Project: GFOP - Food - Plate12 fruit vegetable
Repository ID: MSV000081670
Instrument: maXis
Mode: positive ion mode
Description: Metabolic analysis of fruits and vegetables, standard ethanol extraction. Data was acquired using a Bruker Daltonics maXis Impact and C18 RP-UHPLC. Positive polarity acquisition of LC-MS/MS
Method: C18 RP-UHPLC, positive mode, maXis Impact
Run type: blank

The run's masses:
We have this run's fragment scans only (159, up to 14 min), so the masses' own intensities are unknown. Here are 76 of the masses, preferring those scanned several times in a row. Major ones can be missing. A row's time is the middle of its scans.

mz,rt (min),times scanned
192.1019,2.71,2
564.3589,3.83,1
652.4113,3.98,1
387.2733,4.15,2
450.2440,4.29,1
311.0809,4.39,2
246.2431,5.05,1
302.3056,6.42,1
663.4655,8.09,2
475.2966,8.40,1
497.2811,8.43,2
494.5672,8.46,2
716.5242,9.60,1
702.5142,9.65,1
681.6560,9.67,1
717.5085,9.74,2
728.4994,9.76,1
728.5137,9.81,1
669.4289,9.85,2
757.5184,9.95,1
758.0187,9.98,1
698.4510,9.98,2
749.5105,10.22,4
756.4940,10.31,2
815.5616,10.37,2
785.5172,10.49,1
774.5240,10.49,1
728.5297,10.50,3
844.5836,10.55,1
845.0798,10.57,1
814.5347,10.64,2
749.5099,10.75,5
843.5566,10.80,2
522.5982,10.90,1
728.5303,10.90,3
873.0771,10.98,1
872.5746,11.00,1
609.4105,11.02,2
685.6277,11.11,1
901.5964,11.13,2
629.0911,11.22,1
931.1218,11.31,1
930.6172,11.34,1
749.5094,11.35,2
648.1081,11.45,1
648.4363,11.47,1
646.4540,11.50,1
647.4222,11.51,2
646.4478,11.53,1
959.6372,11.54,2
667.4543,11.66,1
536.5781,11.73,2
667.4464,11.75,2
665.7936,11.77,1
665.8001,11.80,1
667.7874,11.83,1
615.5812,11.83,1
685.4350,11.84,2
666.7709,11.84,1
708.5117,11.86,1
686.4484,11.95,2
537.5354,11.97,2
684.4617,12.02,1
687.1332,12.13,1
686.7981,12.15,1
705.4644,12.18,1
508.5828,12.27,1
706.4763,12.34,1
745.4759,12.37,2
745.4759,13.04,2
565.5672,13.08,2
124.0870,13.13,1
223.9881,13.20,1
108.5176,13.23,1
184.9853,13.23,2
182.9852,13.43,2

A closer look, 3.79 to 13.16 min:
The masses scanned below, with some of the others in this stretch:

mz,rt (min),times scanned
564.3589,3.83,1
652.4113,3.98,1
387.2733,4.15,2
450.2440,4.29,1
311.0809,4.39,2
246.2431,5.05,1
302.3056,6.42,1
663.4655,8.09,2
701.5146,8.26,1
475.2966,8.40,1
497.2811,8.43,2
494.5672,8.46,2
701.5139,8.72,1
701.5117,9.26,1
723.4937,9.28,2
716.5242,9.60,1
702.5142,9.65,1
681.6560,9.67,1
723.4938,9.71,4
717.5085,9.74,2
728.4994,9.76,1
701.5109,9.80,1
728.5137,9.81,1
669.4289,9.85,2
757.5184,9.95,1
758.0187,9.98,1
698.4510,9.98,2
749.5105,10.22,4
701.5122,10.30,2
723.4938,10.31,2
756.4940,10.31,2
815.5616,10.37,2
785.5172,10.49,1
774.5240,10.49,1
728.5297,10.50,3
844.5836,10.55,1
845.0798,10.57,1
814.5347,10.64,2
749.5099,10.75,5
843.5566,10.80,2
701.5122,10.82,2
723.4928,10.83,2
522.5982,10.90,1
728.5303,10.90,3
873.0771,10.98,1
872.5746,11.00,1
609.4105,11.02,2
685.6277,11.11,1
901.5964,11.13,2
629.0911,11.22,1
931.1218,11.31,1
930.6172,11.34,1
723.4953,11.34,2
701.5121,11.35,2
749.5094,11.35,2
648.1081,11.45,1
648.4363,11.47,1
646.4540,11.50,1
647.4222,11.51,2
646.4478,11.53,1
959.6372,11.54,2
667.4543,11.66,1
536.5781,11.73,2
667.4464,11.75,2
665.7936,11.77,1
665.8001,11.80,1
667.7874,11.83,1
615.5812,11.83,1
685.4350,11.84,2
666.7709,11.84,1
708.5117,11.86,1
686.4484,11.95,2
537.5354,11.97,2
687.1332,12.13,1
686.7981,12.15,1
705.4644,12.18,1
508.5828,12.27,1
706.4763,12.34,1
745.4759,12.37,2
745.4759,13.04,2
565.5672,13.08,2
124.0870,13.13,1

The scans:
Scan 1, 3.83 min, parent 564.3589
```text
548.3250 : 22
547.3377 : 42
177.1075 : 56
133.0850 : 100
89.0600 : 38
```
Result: Assigned ions: 548.3250 C23H50NO13+, 133.0850 C6H13O3+, 89.0600 C4H9O2+. Ion formula C24H54NO13+; adduct and structure open.

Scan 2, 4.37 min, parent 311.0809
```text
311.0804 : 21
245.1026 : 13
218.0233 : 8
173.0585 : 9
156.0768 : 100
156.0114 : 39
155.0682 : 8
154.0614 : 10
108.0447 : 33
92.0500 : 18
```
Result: Fragment formulas: 156.0768 C6H10N3O2+, 156.0114 C6H6NO2S+, 108.0447 C6H6NO+. [M+H]+ of C12H14N4O4S, probably Sulfadimethoxine, COc1cc(NS(=O)(=O)c2ccc(N)cc2)nc(OC)n1. Likely class: Benzene and substituted derivatives.
Possible structures for C12H14N4O4S [M+H]+ (probability):
- Sulfadimethoxine, COc1cc(NS(=O)(=O)c2ccc(N)cc2)nc(OC)n1: 79%
- sulphamoprine, COc1cc(OC)nc(NS(=O)(=O)c2ccc(N)cc2)n1: 9%
- Sulfadoxine, COc1ncnc(NS(=O)(=O)c2ccc(N)cc2)c1OC: 5%
- other: 7%

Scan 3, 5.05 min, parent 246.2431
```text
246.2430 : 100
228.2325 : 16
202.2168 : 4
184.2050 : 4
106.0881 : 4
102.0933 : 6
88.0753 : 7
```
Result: Assigned ions: 228.2325 C14H30NO+, 202.2168 C12H28NO+, 184.2050 C12H26N+. Ion formula C14H32NO2+; adduct and structure open.

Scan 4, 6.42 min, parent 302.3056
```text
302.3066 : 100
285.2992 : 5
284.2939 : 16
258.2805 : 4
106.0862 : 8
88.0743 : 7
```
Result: Assigned ions: 284.2939 C18H38NO+, 258.2805 C16H36NO+. Ion formula C18H40NO2+; adduct and structure open.

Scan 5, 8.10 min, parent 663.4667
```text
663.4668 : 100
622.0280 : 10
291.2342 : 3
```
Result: Best ion formula, uncertain: C33H68NaO11+. Another ion of the same compound would help confirm this.

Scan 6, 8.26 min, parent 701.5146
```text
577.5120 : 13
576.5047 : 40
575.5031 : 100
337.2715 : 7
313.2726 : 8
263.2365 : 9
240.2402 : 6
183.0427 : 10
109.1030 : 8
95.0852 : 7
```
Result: [M+H]+ of C39H73O8P; a weak lead is 1-palmitoyl-2-linoleoyl-glycero-3-phosphoethanol, CCCCCC=CCC=CCCCCCCCC(=O)OC(COC(=O)CCCCCCCCCCCCCCC)COP(=O)(O)OCC or something close to it.

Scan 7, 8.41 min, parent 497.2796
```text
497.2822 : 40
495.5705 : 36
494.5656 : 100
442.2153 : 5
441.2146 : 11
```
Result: Ion formula C28H43NaO4P+; adduct and structure open. Another ion of the same compound would help confirm this. Some main peaks are unassigned, so the spectrum may be mixed.

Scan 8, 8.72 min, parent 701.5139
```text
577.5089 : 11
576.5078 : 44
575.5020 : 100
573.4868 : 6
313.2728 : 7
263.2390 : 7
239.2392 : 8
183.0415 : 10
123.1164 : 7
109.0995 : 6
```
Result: Assigned ions: 575.5020 C37H67O4+, 183.0415 C5H12O5P+, 123.1164 C9H15+. [M+H]+ of C39H73O8P; a weak lead is 1-palmitoyl-2-linoleoyl-glycero-3-phosphoethanol, CCCCCC=CCC=CCCCCCCCC(=O)OC(COC(=O)CCCCCCCCCCCCCCC)COP(=O)(O)OCC or something close to it.

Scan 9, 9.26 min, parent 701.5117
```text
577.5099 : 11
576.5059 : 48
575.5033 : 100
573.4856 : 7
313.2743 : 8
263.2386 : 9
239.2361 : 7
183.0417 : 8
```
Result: Peaks explained: 575.5033 C37H67O4+, 263.2386 C18H31O+. [M+H]+ of C39H73O8P; a weak lead is 1-palmitoyl-2-linoleoyl-glycero-3-phosphoethanol, CCCCCC=CCC=CCCCCCCCC(=O)OC(COC(=O)CCCCCCCCCCCCCCC)COP(=O)(O)OCC or something close to it.

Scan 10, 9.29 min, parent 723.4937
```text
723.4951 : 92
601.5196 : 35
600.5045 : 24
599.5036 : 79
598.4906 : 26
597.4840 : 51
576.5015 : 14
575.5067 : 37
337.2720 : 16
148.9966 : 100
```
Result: Best ion formula, uncertain: C39H73NaO8P+. Another ion of the same compound would help confirm this.

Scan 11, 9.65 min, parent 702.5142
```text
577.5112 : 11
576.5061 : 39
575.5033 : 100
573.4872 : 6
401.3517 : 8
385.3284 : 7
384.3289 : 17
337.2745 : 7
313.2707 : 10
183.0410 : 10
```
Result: [M+H]+ of C39H73O8P; a weak lead is 1-palmitoyl-2-linoleoyl-glycero-3-phosphoethanol, CCCCCC=CCC=CCCCCCCCC(=O)OC(COC(=O)CCCCCCCCCCCCCCC)COP(=O)(O)OCC or something close to it. What was isolated is the M+1 isotope of that ion.

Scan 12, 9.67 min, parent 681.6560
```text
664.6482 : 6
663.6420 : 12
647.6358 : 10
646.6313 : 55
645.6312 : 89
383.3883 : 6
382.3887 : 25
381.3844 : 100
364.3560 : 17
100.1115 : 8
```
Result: Fragments: 645.6312 C42H81N2O2+, 381.3844 C24H49N2O+. [M+H]+ of C42H84N2O4; a weak lead is CCCCCCC(O)CCCCCCCCCCC(=O)NCCCCCCNC(=O)CCCCCCCCCCC(O)CCCCCC or something close to it. Likely class: Fatty Acyls.

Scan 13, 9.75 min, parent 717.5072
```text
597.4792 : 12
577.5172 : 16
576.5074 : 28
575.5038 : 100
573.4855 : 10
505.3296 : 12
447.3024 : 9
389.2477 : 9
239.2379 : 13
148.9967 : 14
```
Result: Best ion formula, uncertain: C39H74O9P+. A better scan would help confirm this.
Possible structures for C39H73O9P [M+H]+ (probability):
- Phosphatidyl ethanol, CCCCCCC=CCCCCCCCC(=O)OC(COC(=O)CCCCCCCC=CCCCCCCCC)COP(=O)(O)OCCO: 24%
- CCCCCCC=CCCCCCCCCCC(=O)OC(COC(=O)CCCCCCCC=CCCCCCC)COP(=O)(O)OCCO: 18%
- other: 58%

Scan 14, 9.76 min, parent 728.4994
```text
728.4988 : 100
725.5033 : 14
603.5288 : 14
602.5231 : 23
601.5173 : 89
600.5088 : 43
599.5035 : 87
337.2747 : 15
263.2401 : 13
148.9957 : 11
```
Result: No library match. No formula scored well.

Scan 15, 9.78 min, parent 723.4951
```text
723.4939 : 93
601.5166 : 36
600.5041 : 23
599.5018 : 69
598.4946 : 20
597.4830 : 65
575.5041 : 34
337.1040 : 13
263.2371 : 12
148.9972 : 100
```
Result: Ion formula C41H72O8P+; adduct and structure open. A better scan would help confirm this.

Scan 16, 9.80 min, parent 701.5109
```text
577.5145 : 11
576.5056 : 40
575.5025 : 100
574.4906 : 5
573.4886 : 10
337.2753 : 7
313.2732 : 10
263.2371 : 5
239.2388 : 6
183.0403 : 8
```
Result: Assigned ions: 575.5025 C37H67O4+, 573.4886 C37H65O4+, 337.2753 C21H37O3+, 313.2732 C19H37O3+. [M+H]+ of C39H73O8P; a weak lead is 1-palmitoyl-2-linoleoyl-glycero-3-phosphoethanol, CCCCCC=CCC=CCCCCCCCC(=O)OC(COC(=O)CCCCCCCCCCCCCCC)COP(=O)(O)OCC or something close to it.

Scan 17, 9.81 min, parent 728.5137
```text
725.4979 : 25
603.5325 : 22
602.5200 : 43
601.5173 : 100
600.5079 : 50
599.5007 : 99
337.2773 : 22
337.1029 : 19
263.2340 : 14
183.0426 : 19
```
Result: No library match. No formula scored well.

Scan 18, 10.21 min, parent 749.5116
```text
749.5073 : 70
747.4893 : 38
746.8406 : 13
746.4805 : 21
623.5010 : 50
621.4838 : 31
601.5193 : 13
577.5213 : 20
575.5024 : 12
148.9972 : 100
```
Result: Assigned ions: 577.5213 C37H69O4+, 148.9972 C2H7NaO4P+. Likely formula C41H75O8P ([M+Na]+, ion C41H75NaO8P+). Likely class: Glycerophospholipids.

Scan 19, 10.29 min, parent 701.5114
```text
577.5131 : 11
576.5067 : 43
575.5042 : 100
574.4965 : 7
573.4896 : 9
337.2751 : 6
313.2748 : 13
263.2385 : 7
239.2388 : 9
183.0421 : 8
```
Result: Fragments: 575.5042 C37H67O4+, 313.2748 C19H37O3+. [M+H]+ of C39H73O8P; a weak lead is 1-palmitoyl-2-linoleoyl-glycero-3-phosphoethanol, CCCCCC=CCC=CCCCCCCCC(=O)OC(COC(=O)CCCCCCCCCCCCCCC)COP(=O)(O)OCC or something close to it.

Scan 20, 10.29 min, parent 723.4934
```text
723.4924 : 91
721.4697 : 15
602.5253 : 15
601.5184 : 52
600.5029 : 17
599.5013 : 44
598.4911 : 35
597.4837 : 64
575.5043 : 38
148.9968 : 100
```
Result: [M+Na]+ of C39H73O8P; a weak lead is CCCCCC=CCC=CCCCCCCCC(=O)OCC(COP(=O)(O)OCC)OC(=O)CCCCCCCCCCCCCCC or something close to it. Another ion of the same compound would help confirm this.

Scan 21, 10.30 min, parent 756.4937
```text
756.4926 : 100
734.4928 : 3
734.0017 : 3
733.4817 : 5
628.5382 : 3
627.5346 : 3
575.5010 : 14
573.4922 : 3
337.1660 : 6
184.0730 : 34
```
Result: Tentatively the lipid LPC 36:10 (C44H70NO7P, [M+H]+). A better scan would help confirm this.

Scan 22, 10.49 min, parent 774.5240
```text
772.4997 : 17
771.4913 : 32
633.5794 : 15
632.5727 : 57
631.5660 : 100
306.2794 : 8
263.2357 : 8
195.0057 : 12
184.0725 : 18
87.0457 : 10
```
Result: Best ion formula, uncertain: C41H77NO10P+. A better scan would help confirm this. Some main peaks are unassigned, so the spectrum may be mixed.

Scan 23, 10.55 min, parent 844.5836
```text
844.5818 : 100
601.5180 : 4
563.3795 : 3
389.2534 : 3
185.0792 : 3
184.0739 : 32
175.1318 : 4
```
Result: Peaks explained: 601.5180 C39H69O4+, 184.0739 C5H15NO4P+, 175.1318 C9H19O3+. The ion is best explained as C49H83NO8P+.

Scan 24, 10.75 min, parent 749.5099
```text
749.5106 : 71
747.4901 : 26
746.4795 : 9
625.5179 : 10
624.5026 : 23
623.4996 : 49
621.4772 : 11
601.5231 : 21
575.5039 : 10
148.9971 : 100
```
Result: Peaks explained: 625.5179 C39H70NaO4+, 148.9971 C2H7NaO4P+. Likely formula C41H75O8P ([M+Na]+, ion C41H75NaO8P+). Likely class: Glycerophospholipids.

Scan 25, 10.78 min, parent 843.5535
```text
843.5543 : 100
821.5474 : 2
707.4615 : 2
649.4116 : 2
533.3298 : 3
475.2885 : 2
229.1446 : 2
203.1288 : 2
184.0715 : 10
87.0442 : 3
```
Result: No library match. No formula scored well. By mass alone: 87.0442 C4H7O2+.

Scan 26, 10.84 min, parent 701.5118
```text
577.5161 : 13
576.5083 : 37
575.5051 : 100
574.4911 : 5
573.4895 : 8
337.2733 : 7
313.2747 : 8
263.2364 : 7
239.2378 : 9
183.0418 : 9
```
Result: Fragments: 577.5161 C37H69O4+, 575.5051 C37H67O4+, 239.2378 C16H31O+, 183.0418 C5H12O5P+. [M+H]+ of C39H73O8P; a weak lead is 1-palmitoyl-2-linoleoyl-glycero-3-phosphoethanol, CCCCCC=CCC=CCCCCCCCC(=O)OC(COC(=O)CCCCCCCCCCCCCCC)COP(=O)(O)OCC or something close to it.

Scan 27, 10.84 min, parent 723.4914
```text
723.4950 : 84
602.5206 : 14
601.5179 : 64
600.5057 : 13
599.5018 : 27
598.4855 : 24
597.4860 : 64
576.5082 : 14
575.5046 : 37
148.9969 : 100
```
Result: Best ion formula, uncertain: C41H72O8P+. A better scan would help confirm this.

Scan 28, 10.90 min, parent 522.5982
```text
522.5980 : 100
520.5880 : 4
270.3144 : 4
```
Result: Ion formula C36H76N+; adduct and structure open. A better scan would help confirm this.

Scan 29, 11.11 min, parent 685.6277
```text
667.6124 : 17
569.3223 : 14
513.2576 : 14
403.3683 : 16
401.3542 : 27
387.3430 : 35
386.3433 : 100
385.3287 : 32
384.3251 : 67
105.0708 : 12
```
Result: Peaks explained: 401.3542 C26H45N2O+, 386.3433 C26H44NO+, 384.3251 C26H42NO+. Best ion formula, uncertain: C44H81N2O3+.
Possible structures for C44H80N2O3 [M+H]+ (probability):
- CCCCCCCCCCCCCCCCCC(=O)NCc1cccc(CNC(=O)CCCCCCCCCCC(O)CCCCCC)c1: 26%
- other: 74%

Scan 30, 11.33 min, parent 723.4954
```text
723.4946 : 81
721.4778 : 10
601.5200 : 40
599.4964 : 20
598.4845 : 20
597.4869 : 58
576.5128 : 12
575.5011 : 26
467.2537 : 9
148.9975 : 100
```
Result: Likely formula C41H71O8P ([M+H]+, ion C41H72O8P+). A better scan would help confirm this.
Possible structures for C41H71O8P [M+H]+ (probability):
- CCC=CCC=CCC=CCCCCCCCC(=O)OC(COC(=O)CCCCCCCC=CCC=CCCCCC)COP(=O)(O)OCC: 42%
- other: 58%

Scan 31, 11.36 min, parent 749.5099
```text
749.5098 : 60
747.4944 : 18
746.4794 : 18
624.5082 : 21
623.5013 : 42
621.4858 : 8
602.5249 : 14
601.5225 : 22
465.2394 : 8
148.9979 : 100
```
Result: Assigned ions: 601.5225 C39H69O4+, 465.2394 C23H39NaO6P+, 148.9979 C2H7NaO4P+. Likely formula C41H75O8P ([M+Na]+, ion C41H75NaO8P+).

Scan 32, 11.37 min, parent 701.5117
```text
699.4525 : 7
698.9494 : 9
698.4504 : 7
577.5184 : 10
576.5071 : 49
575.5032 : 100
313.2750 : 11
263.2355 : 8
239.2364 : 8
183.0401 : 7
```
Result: Peaks explained: 577.5184 C37H69O4+, 575.5032 C37H67O4+, 313.2750 C19H37O3+. [M+H]+ of C39H73O8P; a weak lead is 1-palmitoyl-2-linoleoyl-glycero-3-phosphoethanol, CCCCCC=CCC=CCCCCCCCC(=O)OC(COC(=O)CCCCCCCCCCCCCCC)COP(=O)(O)OCC or something close to it. Likely class: Glycerophospholipids.

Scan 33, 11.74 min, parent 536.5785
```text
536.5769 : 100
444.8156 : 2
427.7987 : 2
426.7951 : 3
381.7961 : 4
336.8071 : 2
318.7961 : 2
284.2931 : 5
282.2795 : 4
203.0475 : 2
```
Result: Ion formula C36H74NO+; adduct and structure open. A better scan would help confirm this.

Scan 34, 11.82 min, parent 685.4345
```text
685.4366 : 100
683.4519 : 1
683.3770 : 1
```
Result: Ion formula C42H63NaO4P+; adduct and structure open. Another ion of the same compound would help confirm this.

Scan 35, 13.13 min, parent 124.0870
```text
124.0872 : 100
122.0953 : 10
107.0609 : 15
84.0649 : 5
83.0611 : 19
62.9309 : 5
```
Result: Peaks explained: 107.0609 C6H7N2+, 83.0611 C4H7N2+. Ion formula C6H10N3+; adduct and structure open.

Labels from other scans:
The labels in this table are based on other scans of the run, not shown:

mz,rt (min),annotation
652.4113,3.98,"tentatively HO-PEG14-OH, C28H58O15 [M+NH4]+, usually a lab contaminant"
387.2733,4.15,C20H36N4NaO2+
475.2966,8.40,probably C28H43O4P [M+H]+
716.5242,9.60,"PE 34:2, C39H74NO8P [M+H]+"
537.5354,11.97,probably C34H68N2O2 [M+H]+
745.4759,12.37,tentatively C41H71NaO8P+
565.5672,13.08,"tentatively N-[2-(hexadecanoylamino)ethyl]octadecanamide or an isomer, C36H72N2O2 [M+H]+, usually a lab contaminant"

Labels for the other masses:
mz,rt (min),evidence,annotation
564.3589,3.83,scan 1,C24H54NO13+
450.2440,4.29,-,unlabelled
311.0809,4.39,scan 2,"likely Sulfadimethoxine, C12H14N4O4S [M+H]+, often an added standard"
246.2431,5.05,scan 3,C14H32NO2+
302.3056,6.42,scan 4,C18H40NO2+
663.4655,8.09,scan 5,tentatively C33H68NaO11+
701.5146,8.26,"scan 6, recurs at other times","tentatively 1-palmitoyl-2-linoleoyl-glycero-3-phosphoethanol or an isomer, C39H73O8P [M+H]+ (perhaps background, or a peak's tail)"
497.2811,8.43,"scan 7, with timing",probably [M+Na]+ of the molecule that gives 475.2966 (C28H43O4P)
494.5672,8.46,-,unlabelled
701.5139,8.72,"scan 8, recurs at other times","tentatively 1-palmitoyl-2-linoleoyl-glycero-3-phosphoethanol or an isomer, C39H73O8P [M+H]+ (perhaps background, or a peak's tail)"
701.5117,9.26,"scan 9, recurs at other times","tentatively 1-palmitoyl-2-linoleoyl-glycero-3-phosphoethanol or an isomer, C39H73O8P [M+H]+ (perhaps background, or a peak's tail)"
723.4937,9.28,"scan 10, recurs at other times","tentatively C39H73NaO8P+ (perhaps background, or a peak's tail)"
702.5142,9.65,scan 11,perhaps an isotope peak of C39H74O8P+
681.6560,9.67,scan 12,"tentatively CCCCCCC(O)CCCCCCCCCCC(=O)NCCCCCCNC(=O)CCCCCCCCCCC(O)CCCCCC or an isomer, C42H84N2O4 [M+H]+, usually a lab contaminant"
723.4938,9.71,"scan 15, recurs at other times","probably C41H72O8P+ (perhaps background, or a peak's tail)"
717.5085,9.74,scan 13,tentatively C39H74O9P+
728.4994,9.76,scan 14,unlabelled
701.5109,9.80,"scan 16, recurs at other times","tentatively 1-palmitoyl-2-linoleoyl-glycero-3-phosphoethanol or an isomer, C39H73O8P [M+H]+ (perhaps background, or a peak's tail)"
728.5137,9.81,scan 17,unlabelled
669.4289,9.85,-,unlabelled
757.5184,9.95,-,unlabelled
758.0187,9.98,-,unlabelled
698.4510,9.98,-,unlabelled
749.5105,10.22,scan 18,probably C41H75O8P [M+Na]+
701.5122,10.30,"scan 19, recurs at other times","tentatively 1-palmitoyl-2-linoleoyl-glycero-3-phosphoethanol or an isomer, C39H73O8P [M+H]+ (perhaps background, or a peak's tail)"
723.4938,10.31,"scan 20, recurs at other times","tentatively CCCCCC=CCC=CCCCCCCCC(=O)OCC(COP(=O)(O)OCC)OC(=O)CCCCCCCCCCCCCCC or an isomer, C39H73O8P [M+Na]+ (perhaps background, or a peak's tail)"
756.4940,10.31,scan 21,"tentatively LPC 36:10, C44H70NO7P [M+H]+"
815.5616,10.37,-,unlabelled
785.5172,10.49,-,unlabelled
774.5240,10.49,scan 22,tentatively C41H77NO10P+ (the spectrum may be mixed)
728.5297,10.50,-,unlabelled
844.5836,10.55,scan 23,C49H83NO8P+
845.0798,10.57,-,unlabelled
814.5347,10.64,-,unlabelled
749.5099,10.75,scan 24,probably C41H75O8P [M+Na]+
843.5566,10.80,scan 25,unlabelled
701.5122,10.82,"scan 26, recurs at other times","tentatively 1-palmitoyl-2-linoleoyl-glycero-3-phosphoethanol or an isomer, C39H73O8P [M+H]+ (perhaps background, or a peak's tail)"
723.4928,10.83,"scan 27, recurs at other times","tentatively C41H72O8P+ (perhaps background, or a peak's tail)"
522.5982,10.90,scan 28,probably C36H76N+
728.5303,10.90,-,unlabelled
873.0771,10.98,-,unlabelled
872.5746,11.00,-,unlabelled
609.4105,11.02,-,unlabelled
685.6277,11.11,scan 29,tentatively C44H81N2O3+
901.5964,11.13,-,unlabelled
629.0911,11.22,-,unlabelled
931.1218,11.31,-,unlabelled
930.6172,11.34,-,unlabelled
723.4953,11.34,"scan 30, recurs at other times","probably C41H71O8P [M+H]+ (perhaps background, or a peak's tail)"
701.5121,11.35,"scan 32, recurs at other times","tentatively 1-palmitoyl-2-linoleoyl-glycero-3-phosphoethanol or an isomer, C39H73O8P [M+H]+ (perhaps background, or a peak's tail)"
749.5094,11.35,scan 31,probably C41H75O8P [M+Na]+
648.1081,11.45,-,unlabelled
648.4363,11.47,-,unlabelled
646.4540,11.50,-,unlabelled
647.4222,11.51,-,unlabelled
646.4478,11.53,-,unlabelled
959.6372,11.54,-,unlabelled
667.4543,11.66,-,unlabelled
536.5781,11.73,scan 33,probably C36H74NO+
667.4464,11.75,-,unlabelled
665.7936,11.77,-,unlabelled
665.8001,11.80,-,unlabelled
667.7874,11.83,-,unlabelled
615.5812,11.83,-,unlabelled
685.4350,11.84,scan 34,probably C42H63NaO4P+
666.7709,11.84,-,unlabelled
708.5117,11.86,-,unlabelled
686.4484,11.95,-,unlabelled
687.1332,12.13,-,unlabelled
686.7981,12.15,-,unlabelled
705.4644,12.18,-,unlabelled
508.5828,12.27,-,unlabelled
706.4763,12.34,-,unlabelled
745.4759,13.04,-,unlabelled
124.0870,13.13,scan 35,C6H10N3+

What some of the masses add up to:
- At 8.40 min, 2 masses probably come from one molecule, C28H43O4P: 475.2966 [M+H]+ and 497.2811 [M+Na]+.